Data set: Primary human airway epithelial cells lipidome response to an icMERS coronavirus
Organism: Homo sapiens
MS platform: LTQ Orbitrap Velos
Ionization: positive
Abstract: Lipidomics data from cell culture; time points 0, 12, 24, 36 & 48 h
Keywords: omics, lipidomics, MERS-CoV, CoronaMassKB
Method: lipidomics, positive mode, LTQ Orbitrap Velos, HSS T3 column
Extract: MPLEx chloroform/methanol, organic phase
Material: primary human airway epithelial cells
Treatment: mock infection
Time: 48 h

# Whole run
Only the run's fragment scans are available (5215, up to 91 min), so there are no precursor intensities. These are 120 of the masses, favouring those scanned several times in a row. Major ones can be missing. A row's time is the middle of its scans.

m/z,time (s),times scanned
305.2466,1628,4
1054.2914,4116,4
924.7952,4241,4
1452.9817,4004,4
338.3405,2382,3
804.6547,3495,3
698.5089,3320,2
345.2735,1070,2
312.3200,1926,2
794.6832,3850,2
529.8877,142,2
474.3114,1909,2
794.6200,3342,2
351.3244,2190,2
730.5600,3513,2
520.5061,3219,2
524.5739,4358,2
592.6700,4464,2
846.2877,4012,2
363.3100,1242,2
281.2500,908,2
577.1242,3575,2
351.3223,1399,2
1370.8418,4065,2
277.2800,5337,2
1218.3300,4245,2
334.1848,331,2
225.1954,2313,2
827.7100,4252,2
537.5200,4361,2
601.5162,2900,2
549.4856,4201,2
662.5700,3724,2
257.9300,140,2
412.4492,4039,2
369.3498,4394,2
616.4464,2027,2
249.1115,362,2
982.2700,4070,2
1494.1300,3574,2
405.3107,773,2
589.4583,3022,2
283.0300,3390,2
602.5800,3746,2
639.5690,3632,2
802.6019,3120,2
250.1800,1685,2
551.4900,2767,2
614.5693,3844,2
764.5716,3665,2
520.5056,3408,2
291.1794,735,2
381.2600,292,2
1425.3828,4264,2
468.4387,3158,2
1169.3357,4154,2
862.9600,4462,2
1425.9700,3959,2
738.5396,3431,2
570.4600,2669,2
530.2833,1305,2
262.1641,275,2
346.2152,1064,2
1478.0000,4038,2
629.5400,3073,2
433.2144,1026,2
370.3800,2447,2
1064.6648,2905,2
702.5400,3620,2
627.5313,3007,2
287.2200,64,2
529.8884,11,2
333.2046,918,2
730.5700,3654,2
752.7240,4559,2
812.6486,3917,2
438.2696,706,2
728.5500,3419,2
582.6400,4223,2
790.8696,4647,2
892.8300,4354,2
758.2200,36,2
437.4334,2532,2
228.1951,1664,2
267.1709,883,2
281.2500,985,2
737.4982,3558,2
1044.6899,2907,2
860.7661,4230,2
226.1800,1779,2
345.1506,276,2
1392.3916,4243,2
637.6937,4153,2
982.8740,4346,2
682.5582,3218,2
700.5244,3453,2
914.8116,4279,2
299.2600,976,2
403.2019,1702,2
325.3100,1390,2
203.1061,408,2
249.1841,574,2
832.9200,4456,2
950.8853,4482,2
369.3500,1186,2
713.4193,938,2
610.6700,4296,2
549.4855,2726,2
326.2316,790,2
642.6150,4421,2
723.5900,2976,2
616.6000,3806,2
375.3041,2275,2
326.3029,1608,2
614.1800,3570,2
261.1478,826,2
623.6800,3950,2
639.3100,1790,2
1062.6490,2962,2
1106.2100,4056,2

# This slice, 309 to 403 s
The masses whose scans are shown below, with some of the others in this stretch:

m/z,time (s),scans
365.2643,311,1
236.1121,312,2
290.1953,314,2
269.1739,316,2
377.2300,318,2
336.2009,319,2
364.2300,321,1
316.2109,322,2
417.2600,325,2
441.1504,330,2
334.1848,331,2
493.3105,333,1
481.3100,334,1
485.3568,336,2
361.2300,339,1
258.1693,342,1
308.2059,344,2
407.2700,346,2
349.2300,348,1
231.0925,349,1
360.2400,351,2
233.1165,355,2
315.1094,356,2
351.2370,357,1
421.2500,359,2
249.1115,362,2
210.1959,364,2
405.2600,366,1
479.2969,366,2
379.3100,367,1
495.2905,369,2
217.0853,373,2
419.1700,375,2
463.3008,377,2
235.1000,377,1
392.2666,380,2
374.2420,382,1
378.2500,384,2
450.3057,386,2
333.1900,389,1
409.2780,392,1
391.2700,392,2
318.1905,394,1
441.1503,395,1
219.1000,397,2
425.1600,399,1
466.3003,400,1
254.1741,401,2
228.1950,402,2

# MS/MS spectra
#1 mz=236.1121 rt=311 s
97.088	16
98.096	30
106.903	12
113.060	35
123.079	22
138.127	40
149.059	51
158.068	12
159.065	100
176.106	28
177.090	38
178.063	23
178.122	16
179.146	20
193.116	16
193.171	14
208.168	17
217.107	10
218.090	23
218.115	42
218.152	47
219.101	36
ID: Ion formula probably C9H18NO6+. This spectrum alone may not be enough to confirm it.

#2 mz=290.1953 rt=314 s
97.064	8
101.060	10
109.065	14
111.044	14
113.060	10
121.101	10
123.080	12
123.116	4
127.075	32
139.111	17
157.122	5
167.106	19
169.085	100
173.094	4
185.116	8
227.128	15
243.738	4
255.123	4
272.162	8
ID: C14H28NO5+; most likely C14H24O5 as [M+NH4]+. No structure assigned.
Assigned peaks:
  227.128 C12H19O4+
  185.116 C10H17O3+
  157.122 C9H17O2+
  139.111 C9H15O+
  127.075 C7H11O2+
  123.116 C9H15+
  123.080 C8H11O+
  121.101 C9H13+
  113.060 C6H9O2+
  111.044 C6H7O2+
  109.065 C7H9O+
  101.060 C5H9O2+
  97.064 C6H9O+

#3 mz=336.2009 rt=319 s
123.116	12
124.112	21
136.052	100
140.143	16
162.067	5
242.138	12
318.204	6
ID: Fragments with one fitting formula: 140.143 C9H18N+, 124.112 C8H14N+, 123.116 C9H15+.

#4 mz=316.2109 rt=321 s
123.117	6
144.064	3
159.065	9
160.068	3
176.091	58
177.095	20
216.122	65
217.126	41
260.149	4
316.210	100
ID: C16H30NO5+; most likely C16H29NO5 as [M+H]+. No structure assigned.
Candidates for C16H29NO5 [M+H]+, with the chance of each:
  COC(=O)CCC(=O)OCCN1C(C)(C)CC(O)CC1(C)C, p=0.28
  COC(=O)CCC(=O)OCCN1C(C)(C)CCC(O)C1(C)C, p=0.04
  C=C(CC(=O)OC)OOCCN1C(C)(C)CC(O)CC1(C)C, p=0.04
  not listed, p=0.64
Assigned peaks:
  316.210 C16H30NO5+ (precursor)
  260.149 C12H22NO5+
  216.122 C10H18NO4+
  176.091 C7H14NO4+
  159.065 C7H11O4+
  144.064 C6H10NO3+
  123.117 C9H15+

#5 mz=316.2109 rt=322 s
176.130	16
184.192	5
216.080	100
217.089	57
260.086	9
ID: Ion formula probably C16H30NO5+. This scan alone may not settle the call. Much of the strong signal is not assigned to this ion.

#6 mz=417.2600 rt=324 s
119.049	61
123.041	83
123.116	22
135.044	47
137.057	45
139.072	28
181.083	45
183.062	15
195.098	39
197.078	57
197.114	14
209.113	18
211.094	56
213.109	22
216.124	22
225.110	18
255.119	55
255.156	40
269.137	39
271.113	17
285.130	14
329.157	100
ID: Fragments with one fitting formula: 123.116 C9H15+.

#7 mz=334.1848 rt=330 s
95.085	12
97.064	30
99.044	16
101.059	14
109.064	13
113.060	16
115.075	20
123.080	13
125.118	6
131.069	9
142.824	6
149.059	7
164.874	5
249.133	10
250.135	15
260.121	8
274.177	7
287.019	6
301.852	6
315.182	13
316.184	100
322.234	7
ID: Fragments with one fitting formula: 115.075 C6H11O2+, 113.060 C6H9O2+, 101.059 C5H9O2+, 99.044 C5H7O2+, 97.064 C6H9O+, 95.085 C7H11+.

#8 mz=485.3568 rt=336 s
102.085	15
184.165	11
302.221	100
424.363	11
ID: Composition C26H49N2O6+; not identified further. This scan alone may not settle the call.

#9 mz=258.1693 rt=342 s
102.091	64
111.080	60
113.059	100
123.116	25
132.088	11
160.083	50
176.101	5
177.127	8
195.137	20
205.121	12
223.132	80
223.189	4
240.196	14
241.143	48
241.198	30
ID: Composition C13H24NO4+; not identified further.
Assigned peaks:
  241.143 C13H21O4+
  223.132 C13H19O3+
  195.137 C12H19O2+
  177.127 C12H17O+
  123.116 C9H15+
  113.059 C6H9O2+
  111.080 C7H11O+

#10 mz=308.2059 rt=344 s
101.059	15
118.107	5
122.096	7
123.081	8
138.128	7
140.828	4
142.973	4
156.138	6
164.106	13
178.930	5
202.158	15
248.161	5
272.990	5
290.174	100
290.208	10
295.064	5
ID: Fragments with one fitting formula: 156.138 C9H18NO+, 138.128 C9H16N+, 123.081 C8H11O+, 122.096 C8H12N+, 101.059 C5H9O2+.

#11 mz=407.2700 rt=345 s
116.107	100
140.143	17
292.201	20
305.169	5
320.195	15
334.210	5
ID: Fragments with one fitting formula: 140.143 C9H18N+, 116.107 C6H14NO+. Ranked ion formulas (unconfirmed): C23H39N2O2S+ 0.08.

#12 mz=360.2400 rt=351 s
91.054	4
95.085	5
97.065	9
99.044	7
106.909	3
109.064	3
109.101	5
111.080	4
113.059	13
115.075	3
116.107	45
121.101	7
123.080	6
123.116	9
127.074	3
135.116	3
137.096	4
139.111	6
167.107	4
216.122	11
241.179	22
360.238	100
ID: Fragments with one fitting formula: 137.096 C9H13O+, 135.116 C10H15+, 123.116 C9H15+, 123.080 C8H11O+, 121.101 C9H13+, 115.075 C6H11O2+, 109.101 C8H13+, 97.065 C6H9O+, 95.085 C7H11+, 91.054 C7H7+.

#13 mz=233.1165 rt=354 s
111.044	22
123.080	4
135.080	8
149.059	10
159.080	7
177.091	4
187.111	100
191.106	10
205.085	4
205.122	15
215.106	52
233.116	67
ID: C14H17O3+; most likely C14H16O3 as [M+H]+. No structure assigned.
Assigned peaks:
  233.116 C14H17O3+ (precursor)
  215.106 C14H15O2+
  205.122 C13H17O2+
  205.085 C12H13O3+
  191.106 C12H15O2+
  187.111 C13H15O+
  177.091 C11H13O2+
  159.080 C11H11O+
  149.059 C9H9O2+
  135.080 C9H11O+
  123.080 C8H11O+
  111.044 C6H7O2+

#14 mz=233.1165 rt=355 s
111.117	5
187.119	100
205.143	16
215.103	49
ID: Composition C14H17O3+; not identified further. This scan alone may not settle the call. Much of the strong signal is not assigned to this ion.

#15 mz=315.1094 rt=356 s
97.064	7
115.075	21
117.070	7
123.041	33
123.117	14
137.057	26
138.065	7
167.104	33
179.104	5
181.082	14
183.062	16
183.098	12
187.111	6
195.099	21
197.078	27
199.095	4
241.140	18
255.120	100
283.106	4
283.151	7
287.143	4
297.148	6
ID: Fragments with one fitting formula: 123.117 C9H15+, 117.070 C9H9+, 115.075 C6H11O2+.

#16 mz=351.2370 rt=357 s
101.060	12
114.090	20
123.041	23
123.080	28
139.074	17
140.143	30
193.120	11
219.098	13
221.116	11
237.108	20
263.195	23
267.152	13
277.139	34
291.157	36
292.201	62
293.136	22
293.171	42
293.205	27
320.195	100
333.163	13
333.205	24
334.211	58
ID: Neutral losses: NH3 to 334.211, CH5N to 320.195. Ranked ion formulas (unconfirmed): C18H31N4O3+ 0.91. If right, neutral C18H30N4O3, [M+H]+. Assuming C18H31N4O3+: peaks explained: 334.211 C18H28N3O3+, 320.195 C17H26N3O3+, 292.201 C16H26N3O2+, 221.116 C13H17O3+, 140.143 C9H18N+, 123.080 C8H11O+, 114.090 C6H12NO+, 101.060 C5H9O2+.

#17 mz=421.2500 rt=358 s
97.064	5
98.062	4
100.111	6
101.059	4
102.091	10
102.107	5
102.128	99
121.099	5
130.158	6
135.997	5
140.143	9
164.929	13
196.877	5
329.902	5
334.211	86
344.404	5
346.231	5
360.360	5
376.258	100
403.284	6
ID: Fragments with one fitting formula: 140.143 C9H18N+, 130.158 C8H20N+, 102.128 C6H16N+, 102.091 C5H12NO+, 100.111 C6H14N+.

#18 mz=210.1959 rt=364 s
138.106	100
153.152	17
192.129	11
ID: Ion formula probably C12H24N3+. This scan alone may not settle the call. Much of the strong signal is not assigned to this ion.

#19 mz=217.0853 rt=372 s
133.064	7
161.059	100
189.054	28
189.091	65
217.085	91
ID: Composition C13H13O3+; not identified further.
Assigned peaks:
  217.085 C13H13O3+ (precursor)
  189.091 C12H13O2+
  189.054 C11H9O3+
  161.059 C10H9O2+
  133.064 C9H9O+

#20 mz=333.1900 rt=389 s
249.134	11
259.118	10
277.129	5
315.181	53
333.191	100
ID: C17H25N4O3+; most likely C17H24N4O3 as [M+H]+. No structure assigned.
Candidates for C17H24N4O3 [M+H]+, with the chance of each:
  CN(C)c1cc2c(cc1NC(=O)C(C)(C)C)n(C)c(=O)c(=O)n2C, p=0.13
  CC(C)c1cnc2c(c1NC(=O)C(C)(C)C)c(=O)n(C)c(=O)n2C, p=0.07
  CCCc1cnc2c(c1NC(=O)C(C)(C)C)c(=O)n(C)c(=O)n2C, p=0.05
  not listed, p=0.75
Assigned peaks:
  333.191 C17H25N4O3+ (precursor)
  315.181 C17H23N4O2+
  277.129 C13H17N4O3+
  259.118 C13H15N4O2+
  249.134 C12H17N4O2+

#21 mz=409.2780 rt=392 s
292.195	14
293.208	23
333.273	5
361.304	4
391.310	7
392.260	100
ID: Ion formula probably C21H37N4O4+. Another ion of the same compound would help confirm this. Much of the strong signal is not assigned to this ion.

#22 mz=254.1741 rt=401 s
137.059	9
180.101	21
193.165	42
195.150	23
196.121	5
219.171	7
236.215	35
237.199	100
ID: Composition C14H24NO3+; not identified further. This scan alone may not settle the call. Much of the strong signal is not assigned to this ion.

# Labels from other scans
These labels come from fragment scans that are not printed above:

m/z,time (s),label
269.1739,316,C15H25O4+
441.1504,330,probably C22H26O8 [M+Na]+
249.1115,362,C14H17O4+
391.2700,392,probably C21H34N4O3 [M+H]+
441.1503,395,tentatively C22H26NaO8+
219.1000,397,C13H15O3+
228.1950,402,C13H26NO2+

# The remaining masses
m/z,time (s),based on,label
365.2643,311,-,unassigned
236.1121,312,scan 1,tentatively C9H18NO6+
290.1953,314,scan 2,probably C14H24O5 [M+NH4]+
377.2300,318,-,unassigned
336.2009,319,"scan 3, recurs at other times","unassigned (perhaps background, or a peak's tail)"
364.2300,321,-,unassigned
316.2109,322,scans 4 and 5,probably C16H29NO5 [M+H]+
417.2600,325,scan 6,unassigned
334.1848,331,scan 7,unassigned
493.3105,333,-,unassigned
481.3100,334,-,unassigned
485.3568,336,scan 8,probably C26H49N2O6+
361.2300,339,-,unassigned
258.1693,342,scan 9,C13H24NO4+
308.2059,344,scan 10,unassigned
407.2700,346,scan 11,unassigned
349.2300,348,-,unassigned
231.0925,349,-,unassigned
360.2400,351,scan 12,unassigned
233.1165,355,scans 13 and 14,probably C14H16O3 [M+H]+
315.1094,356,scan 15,unassigned
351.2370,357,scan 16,unassigned
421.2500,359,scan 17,unassigned
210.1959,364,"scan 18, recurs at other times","tentatively C12H24N3+ (the spectrum may be mixed) (perhaps background, or a peak's tail)"
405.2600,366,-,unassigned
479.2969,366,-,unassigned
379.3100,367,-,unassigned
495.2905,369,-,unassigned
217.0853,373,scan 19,C13H13O3+
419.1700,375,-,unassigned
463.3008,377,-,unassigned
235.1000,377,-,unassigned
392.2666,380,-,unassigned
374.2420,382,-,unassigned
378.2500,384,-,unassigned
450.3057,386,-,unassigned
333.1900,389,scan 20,probably C17H24N4O3 [M+H]+
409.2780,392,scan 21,tentatively C21H37N4O4+ (the spectrum may be mixed)
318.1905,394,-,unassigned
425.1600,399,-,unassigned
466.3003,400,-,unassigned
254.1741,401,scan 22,probably C14H24NO3+ (the spectrum may be mixed)